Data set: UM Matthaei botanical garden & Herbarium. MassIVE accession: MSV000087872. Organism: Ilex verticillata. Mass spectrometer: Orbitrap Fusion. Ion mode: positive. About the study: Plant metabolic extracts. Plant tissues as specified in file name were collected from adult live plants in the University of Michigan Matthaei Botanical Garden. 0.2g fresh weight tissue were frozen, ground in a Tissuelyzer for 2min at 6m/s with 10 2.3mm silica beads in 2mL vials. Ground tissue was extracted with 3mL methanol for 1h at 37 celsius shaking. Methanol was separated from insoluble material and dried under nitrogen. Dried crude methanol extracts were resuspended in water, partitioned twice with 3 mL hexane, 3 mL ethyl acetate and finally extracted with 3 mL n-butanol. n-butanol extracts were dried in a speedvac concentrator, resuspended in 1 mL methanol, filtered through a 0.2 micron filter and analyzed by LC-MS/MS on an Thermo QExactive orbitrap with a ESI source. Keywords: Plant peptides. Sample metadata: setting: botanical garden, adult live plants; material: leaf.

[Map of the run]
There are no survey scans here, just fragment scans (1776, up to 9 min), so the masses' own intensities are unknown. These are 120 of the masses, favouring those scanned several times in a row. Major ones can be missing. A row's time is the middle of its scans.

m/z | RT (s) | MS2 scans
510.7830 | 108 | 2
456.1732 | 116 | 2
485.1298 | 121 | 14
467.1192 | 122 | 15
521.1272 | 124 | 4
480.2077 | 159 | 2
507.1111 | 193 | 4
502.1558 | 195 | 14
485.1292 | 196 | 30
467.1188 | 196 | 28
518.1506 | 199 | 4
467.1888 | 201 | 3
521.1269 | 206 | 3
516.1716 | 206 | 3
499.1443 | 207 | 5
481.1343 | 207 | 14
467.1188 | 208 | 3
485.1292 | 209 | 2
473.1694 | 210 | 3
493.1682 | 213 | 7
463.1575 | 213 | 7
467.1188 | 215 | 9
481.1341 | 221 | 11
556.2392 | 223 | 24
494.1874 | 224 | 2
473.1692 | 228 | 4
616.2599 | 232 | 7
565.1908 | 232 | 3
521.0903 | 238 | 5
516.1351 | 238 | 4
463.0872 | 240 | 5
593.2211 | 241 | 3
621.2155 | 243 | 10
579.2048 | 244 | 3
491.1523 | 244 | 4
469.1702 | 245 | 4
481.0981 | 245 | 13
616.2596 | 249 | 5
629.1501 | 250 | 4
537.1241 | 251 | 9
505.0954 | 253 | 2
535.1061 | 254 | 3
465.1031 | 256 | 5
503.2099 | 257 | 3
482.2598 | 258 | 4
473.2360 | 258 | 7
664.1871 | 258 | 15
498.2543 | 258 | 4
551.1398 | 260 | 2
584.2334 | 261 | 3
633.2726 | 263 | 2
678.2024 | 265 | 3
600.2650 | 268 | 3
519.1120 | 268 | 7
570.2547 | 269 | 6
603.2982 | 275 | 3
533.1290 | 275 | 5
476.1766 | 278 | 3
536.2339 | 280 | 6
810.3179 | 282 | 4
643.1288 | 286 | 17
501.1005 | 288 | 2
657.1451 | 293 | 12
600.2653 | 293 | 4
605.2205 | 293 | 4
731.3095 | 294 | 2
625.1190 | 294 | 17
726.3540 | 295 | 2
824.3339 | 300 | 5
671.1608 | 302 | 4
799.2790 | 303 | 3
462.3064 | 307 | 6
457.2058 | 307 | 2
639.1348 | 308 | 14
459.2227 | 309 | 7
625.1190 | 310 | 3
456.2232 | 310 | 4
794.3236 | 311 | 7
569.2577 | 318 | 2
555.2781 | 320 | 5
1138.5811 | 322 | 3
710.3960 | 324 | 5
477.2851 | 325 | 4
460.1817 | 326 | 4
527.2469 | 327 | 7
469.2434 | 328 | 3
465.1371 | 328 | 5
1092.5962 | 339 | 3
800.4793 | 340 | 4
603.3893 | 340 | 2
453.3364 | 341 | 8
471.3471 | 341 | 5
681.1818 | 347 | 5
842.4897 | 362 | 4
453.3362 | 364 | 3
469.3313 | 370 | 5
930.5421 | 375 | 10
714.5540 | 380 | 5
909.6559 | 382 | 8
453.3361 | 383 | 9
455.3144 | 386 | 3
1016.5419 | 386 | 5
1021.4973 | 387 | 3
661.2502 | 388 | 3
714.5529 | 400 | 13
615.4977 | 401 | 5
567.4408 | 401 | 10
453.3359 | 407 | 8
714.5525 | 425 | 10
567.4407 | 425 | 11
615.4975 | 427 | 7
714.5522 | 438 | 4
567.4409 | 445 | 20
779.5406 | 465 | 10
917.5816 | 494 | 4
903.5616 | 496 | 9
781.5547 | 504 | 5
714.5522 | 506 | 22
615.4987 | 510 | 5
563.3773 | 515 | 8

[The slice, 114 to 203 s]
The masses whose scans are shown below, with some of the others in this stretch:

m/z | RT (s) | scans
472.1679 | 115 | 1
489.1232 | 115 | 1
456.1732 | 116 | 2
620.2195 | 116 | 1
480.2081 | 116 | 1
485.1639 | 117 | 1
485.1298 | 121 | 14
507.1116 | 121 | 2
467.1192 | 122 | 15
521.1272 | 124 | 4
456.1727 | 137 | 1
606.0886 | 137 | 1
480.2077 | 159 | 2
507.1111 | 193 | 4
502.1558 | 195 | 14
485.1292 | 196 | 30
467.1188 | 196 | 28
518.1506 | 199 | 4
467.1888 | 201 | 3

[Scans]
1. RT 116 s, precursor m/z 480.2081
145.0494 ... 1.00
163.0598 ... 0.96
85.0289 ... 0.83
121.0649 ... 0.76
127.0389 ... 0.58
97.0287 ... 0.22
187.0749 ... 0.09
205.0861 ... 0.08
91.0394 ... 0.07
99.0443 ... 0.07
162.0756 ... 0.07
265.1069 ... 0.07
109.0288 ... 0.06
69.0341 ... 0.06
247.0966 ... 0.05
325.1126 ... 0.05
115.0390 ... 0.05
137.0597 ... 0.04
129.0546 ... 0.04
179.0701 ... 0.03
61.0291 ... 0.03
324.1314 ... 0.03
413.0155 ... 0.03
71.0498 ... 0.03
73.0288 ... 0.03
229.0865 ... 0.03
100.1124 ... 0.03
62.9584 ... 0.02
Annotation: Tentatively OCC1OC(OCCc2ccc(OC3OC(CO)C(O)C(O)C3O)cc2)C(O)C(O)C1O or a related isomer (C20H30O12, [M+NH4]+).
Annotated peaks: 69.0341 = C4H5O+ | 85.0289 = C4H5O2+ | 91.0394 = C3H7O3+ | 97.0287 = C5H5O2+ | 99.0443 = C5H7O2+ | 109.0288 = C6H5O2+ | 115.0390 = C5H7O3+ | 121.0649 = C8H9O+ | 127.0389 = C6H7O3+ | 137.0597 = C8H9O2+ | 145.0494 = C6H9O4+ | 162.0756 = C6H12NO4+ | 163.0598 = C6H11O5+ | 187.0749 = C12H11O2+ | 205.0861 = C12H13O3+ | 247.0966 = C14H15O4+ | 325.1126 = C12H21O10+ (loss of C8H13NO2)

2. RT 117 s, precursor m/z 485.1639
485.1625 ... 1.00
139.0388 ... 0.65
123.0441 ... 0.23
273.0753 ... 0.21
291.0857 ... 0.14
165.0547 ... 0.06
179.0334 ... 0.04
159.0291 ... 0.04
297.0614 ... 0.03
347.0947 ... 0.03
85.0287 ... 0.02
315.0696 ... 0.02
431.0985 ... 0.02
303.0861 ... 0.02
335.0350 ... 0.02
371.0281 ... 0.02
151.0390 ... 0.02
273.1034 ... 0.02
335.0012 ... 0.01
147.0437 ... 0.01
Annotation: Elutes with scan 1, and the two masses fit one molecule, C20H30O12, as [M+NH4]+ there and [M+Na]+ here. The ion is then C20H30NaO12+.
Annotated peaks: 123.0441 = C7H7O2+ | 139.0388 = C7H7O3+ | 159.0291 = C6H7O5+ | 165.0547 = C9H9O3+ | 179.0334 = C9H7O4+ | 291.0857 = C13H16NaO6+ (loss of C7H14O6) | 297.0614 = C13H13O8+ | 347.0947 = C12H20NaO10+ (loss of C8H10O2) | 485.1625 = precursor

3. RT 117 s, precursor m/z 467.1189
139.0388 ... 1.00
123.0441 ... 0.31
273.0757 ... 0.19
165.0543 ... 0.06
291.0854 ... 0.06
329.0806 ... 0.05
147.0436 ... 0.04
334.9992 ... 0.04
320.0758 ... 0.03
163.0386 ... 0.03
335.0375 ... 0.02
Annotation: Tentatively Epicatechin-7-glucuronide, O=C(O)C1OC(Oc2cc(O)c3c(c2)OC(c2ccc(O)c(O)c2)C(O)C3)C(O)C(O)C1O or a related isomer (C21H22O12, [M+H]+). Likely class: Flavonoids.
Annotated peaks: 123.0441 = C7H7O2+ | 139.0388 = C7H7O3+ | 165.0543 = C9H9O3+ | 273.0757 = C15H13O5+ (loss of C6H10O7) | 291.0854 = C15H15O6+ (loss of C6H8O6)

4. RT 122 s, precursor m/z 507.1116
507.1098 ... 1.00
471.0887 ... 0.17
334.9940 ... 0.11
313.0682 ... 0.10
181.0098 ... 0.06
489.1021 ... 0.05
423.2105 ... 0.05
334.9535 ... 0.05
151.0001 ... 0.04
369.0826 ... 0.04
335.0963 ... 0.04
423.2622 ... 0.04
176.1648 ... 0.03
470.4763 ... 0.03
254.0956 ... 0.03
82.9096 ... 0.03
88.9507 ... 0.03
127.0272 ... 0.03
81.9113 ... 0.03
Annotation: Tentative composition C21H24NaO13+.

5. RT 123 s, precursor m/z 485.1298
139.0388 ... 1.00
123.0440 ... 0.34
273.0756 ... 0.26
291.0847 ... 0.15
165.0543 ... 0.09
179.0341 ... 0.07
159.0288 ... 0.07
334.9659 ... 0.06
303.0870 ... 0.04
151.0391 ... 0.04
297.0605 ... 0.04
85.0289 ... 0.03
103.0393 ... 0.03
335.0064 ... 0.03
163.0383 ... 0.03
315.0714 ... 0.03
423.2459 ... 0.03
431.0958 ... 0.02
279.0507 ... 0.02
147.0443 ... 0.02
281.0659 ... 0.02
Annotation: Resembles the [M+H]+ spectrum of Catechin 3-O-glucose (OCC1OC(OC2Cc3c(O)cc(O)cc3OC2c2ccc(O)c(O)c2)C(O)C(O)C1O, m/z 453.1391); the precursor differs by +O2. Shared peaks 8, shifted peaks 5. So [M+H]+ of C21H24O13. Treat the relationship as a lead only.
Annotated peaks: 85.0289 = C4H5O2+ | 123.0440 = C7H7O2+ | 139.0388 = C7H7O3+ | 147.0443 = C9H7O2+ | 151.0391 = C8H7O3+ | 159.0288 = C6H7O5+ | 163.0383 = C9H7O3+ | 165.0543 = C9H9O3+ | 179.0341 = C9H7O4+ | 273.0756 = C15H13O5+ | 279.0507 = C13H11O7+ | 315.0714 = C13H15O9+ (loss of C8H10O4)

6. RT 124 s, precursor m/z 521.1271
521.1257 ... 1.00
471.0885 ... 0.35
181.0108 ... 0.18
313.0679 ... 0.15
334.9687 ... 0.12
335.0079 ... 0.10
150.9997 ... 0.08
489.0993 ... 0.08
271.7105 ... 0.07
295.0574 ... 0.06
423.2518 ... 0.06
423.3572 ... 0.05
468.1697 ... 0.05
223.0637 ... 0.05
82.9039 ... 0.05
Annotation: Tentative composition C22H26NaO13+.
Annotated peaks: 150.9997 = C5H4NaO4+ | 181.0108 = C6H6NaO5+ | 295.0574 = C15H12NaO5+ | 313.0679 = C15H14NaO6+ | 489.0993 = C21H22NaO12+ (loss of CH4O) | 521.1257 = precursor

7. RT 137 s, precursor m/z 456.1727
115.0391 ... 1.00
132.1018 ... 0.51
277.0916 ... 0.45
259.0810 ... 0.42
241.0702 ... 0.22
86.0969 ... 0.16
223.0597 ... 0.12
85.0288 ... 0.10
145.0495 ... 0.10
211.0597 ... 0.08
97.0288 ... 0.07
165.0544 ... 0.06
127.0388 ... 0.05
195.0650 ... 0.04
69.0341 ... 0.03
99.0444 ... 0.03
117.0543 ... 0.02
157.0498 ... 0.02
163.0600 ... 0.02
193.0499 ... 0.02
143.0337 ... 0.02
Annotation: Ion formula C17H30NO13+; adduct and structure open. This scan alone may not settle the call.
Annotated peaks: 85.0288 = C4H5O2+ | 97.0288 = C5H5O2+ | 115.0391 = C5H7O3+ | 127.0388 = C6H7O3+ | 145.0495 = C6H9O4+ | 165.0544 = C9H9O3+ | 195.0650 = C10H11O4+ | 211.0597 = C10H11O5+ | 223.0597 = C11H11O5+ | 241.0702 = C11H13O6+ | 259.0810 = C11H15O7+ (loss of C6H15NO6) | 277.0916 = C11H17O8+ (loss of C6H13NO5)

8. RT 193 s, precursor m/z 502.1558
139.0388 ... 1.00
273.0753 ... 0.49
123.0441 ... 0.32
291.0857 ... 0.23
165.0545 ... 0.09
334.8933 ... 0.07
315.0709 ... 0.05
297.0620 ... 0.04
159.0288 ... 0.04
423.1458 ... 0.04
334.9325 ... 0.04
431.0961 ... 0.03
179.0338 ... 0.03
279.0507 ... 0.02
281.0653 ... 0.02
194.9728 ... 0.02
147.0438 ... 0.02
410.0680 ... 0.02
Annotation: C21H28NO13+; most likely C21H24O13 as [M+NH4]+. No structure assigned. Likely class: Flavonoids.
Annotated peaks: 123.0441 = C7H7O2+ | 139.0388 = C7H7O3+ | 165.0545 = C9H9O3+ | 273.0753 = C15H13O5+ | 291.0857 = C15H15O6+ | 297.0620 = C13H13O8+ | 315.0709 = C13H15O9+ (loss of C8H13NO4)

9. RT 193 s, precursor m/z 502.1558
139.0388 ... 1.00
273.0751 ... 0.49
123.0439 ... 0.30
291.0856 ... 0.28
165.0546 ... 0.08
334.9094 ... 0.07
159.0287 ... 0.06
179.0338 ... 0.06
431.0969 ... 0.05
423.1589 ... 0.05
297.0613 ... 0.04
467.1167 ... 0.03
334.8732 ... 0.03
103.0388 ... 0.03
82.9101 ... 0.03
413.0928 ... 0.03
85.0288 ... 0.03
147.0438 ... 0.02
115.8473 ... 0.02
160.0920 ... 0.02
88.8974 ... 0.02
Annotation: C21H28NO13+; most likely C21H24O13 as [M+NH4]+. No structure assigned. Likely class: Flavonoids.
Annotated peaks: 123.0439 = C7H7O2+ | 139.0388 = C7H7O3+ | 159.0287 = C6H7O5+ | 165.0546 = C9H9O3+ | 179.0338 = C9H7O4+ | 273.0751 = C15H13O5+ | 291.0856 = C15H15O6+ | 431.0969 = C21H19O10+

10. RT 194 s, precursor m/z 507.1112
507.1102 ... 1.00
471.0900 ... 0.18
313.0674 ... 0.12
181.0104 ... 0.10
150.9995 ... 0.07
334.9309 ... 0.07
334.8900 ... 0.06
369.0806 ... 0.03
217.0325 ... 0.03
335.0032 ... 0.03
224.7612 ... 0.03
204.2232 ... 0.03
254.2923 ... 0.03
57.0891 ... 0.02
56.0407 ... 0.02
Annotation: Elutes with scan 8, and together they fit one molecule, C21H24O13, as [M+NH4]+ there and [M+Na]+ here. That would make the ion C21H24NaO13+.
Annotated peaks: 150.9995 = C5H4NaO4+ | 181.0104 = C6H6NaO5+ | 217.0325 = C6H10NaO7+ | 313.0674 = C15H14NaO6+ (loss of C6H10O7) | 507.1102 = precursor

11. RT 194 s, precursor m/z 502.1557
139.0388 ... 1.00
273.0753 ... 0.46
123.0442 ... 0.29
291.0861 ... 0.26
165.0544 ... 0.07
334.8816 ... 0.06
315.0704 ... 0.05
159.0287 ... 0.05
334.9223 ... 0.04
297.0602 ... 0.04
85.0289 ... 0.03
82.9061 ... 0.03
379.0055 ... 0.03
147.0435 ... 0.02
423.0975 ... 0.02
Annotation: C21H28NO13+; most likely C21H24O13 as [M+NH4]+. No structure assigned. Likely class: Flavonoids.
Annotated peaks: 123.0442 = C7H7O2+ | 139.0388 = C7H7O3+ | 159.0287 = C6H7O5+ | 165.0544 = C9H9O3+ | 273.0753 = C15H13O5+ | 291.0861 = C15H15O6+ | 315.0704 = C13H15O9+ (loss of C8H13NO4)

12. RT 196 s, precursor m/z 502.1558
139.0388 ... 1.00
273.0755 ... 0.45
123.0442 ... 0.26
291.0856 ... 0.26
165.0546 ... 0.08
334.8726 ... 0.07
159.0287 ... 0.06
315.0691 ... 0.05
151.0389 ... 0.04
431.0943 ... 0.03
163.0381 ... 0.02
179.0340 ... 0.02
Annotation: C21H28NO13+; most likely C21H24O13 as [M+NH4]+. No structure assigned. Likely class: Flavonoids.
Annotated peaks: 123.0442 = C7H7O2+ | 139.0388 = C7H7O3+ | 159.0287 = C6H7O5+ | 165.0546 = C9H9O3+ | 273.0755 = C15H13O5+ | 291.0856 = C15H15O6+

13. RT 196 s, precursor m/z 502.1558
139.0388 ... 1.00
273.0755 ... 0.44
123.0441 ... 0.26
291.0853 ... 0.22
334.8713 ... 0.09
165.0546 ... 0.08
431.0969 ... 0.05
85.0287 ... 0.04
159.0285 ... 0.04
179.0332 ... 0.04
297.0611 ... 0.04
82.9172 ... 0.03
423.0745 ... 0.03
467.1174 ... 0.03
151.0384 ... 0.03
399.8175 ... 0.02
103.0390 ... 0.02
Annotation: C21H28NO13+; most likely C21H24O13 as [M+NH4]+. No structure assigned. Likely class: Flavonoids.
Annotated peaks: 85.0287 = C4H5O2+ | 123.0441 = C7H7O2+ | 139.0388 = C7H7O3+ | 159.0285 = C6H7O5+ | 165.0546 = C9H9O3+ | 179.0332 = C9H7O4+ | 273.0755 = C15H13O5+ | 291.0853 = C15H15O6+ | 431.0969 = C21H19O10+

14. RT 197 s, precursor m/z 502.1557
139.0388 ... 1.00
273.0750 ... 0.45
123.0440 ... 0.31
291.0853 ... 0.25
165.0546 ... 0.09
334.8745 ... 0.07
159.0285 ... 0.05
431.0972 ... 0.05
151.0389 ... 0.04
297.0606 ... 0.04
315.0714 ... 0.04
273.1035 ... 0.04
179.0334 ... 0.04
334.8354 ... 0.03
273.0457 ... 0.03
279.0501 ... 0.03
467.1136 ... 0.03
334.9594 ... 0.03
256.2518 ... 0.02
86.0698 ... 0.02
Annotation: C21H28NO13+; most likely C21H24O13 as [M+NH4]+. No structure assigned. Likely class: Flavonoids.
Annotated peaks: 123.0440 = C7H7O2+ | 139.0388 = C7H7O3+ | 159.0285 = C6H7O5+ | 165.0546 = C9H9O3+ | 273.0750 = C15H13O5+ | 291.0853 = C15H15O6+ | 431.0972 = C21H19O10+

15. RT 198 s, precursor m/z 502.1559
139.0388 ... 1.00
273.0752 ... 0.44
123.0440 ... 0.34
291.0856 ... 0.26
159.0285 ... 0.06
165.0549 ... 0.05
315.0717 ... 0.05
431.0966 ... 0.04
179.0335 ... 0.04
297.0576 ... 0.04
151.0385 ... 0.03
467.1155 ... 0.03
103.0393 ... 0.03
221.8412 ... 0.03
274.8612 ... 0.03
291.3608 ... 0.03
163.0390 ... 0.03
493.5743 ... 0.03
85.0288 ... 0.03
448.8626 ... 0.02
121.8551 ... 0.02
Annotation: C21H28NO13+; most likely C21H24O13 as [M+NH4]+. No structure assigned. Likely class: Flavonoids.
Annotated peaks: 123.0440 = C7H7O2+ | 139.0388 = C7H7O3+ | 159.0285 = C6H7O5+ | 165.0549 = C9H9O3+ | 179.0335 = C9H7O4+ | 273.0752 = C15H13O5+ | 291.0856 = C15H15O6+ | 315.0717 = C13H15O9+ (loss of C8H13NO4) | 431.0966 = C21H19O10+

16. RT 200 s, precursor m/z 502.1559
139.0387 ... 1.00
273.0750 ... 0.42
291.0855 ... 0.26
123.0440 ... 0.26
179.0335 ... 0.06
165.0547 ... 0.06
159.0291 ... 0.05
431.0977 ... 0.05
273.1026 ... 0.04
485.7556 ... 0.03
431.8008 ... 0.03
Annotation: C21H28NO13+; most likely C21H24O13 as [M+NH4]+. No structure assigned. Likely class: Flavonoids.
Annotated peaks: 123.0440 = C7H7O2+ | 139.0387 = C7H7O3+ | 159.0291 = C6H7O5+ | 165.0547 = C9H9O3+ | 179.0335 = C9H7O4+ | 273.0750 = C15H13O5+ | 291.0855 = C15H15O6+ | 431.0977 = C21H19O10+

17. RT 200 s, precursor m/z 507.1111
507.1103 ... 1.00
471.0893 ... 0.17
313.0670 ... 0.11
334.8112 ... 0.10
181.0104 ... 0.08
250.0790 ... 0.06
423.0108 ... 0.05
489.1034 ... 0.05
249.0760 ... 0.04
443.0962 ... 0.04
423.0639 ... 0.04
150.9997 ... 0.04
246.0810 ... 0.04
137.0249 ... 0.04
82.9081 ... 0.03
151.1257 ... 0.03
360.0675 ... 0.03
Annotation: Comes out with scan 8, and the two masses fit one molecule, C21H24O13, as [M+NH4]+ there and [M+Na]+ here. That would make the ion C21H24NaO13+.
Annotated peaks: 150.9997 = C5H4NaO4+ | 181.0104 = C6H6NaO5+ | 249.0760 = C13H13O5+ | 313.0670 = C15H14NaO6+ (loss of C6H10O7) | 443.0962 = C20H20NaO10+ (loss of CH2O2 + H2O) | 489.1034 = C21H22NaO12+ (loss of H2O) | 507.1103 = precursor

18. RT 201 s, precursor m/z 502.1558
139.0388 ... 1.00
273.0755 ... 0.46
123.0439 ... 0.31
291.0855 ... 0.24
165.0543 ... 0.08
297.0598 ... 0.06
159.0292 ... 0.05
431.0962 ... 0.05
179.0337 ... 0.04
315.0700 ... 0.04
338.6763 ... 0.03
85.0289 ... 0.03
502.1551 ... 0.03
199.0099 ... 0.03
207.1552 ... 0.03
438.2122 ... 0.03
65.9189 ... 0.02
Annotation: C21H28NO13+; most likely C21H24O13 as [M+NH4]+. No structure assigned. Likely class: Flavonoids.
Annotated peaks: 123.0439 = C7H7O2+ | 139.0388 = C7H7O3+ | 159.0292 = C6H7O5+ | 165.0543 = C9H9O3+ | 273.0755 = C15H13O5+ | 291.0855 = C15H15O6+ | 297.0598 = C13H13O8+ | 431.0962 = C21H19O10+ | 502.1551 = precursor

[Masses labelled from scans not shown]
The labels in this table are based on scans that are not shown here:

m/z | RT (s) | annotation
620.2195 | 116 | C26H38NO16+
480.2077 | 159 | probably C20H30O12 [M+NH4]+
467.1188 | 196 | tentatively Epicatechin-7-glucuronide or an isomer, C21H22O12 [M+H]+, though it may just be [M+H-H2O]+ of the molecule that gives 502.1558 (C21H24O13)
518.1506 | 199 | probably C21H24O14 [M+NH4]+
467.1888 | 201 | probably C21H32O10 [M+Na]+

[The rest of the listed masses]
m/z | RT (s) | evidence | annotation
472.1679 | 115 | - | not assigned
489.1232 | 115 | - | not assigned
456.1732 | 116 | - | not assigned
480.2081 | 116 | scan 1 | tentatively OCC1OC(OCCc2ccc(OC3OC(CO)C(O)C(O)C3O)cc2)C(O)C(O)C1O or an isomer, C20H30O12 [M+NH4]+
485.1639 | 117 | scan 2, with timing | probably [M+Na]+ of the molecule that gives 480.2081 (C20H30O12)
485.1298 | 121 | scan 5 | probably C21H24O13 [M+H]+
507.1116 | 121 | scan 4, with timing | probably [M+Na]+ of the molecule that gives 485.1298 (C21H24O13)
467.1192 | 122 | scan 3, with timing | tentatively Epicatechin-7-glucuronide or an isomer, C21H22O12 [M+H]+, though it may just be [M+H-H2O]+ of the molecule that gives 485.1298 (C21H24O13)
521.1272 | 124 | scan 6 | tentatively C22H26NaO13+
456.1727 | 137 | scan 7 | probably C17H30NO13+
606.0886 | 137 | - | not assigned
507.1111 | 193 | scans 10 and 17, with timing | probably [M+Na]+ of the molecule that gives 502.1558 (C21H24O13)
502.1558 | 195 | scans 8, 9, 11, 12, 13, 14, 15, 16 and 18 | probably C21H24O13 [M+NH4]+
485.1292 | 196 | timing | probably [M+H]+ of the molecule that gives 502.1558 (C21H24O13)

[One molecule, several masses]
- At 116 s, 2 masses probably come from one molecule, tentatively OCC1OC(OCCc2ccc(OC3OC(CO)C(O)C(O)C3O)cc2)C(O)C(O)C1O or an isomer (C20H30O12): 480.2081 [M+NH4]+ and 485.1639 [M+Na]+.
- At 121 s, 2 masses probably come from one molecule, C21H24O13: 485.1298 [M+H]+ and 507.1116 [M+Na]+.
- At 195 s, 3 masses probably come from one molecule, C21H24O13: 502.1558 [M+NH4]+, 485.1292 [M+H]+ and 507.1111 [M+Na]+.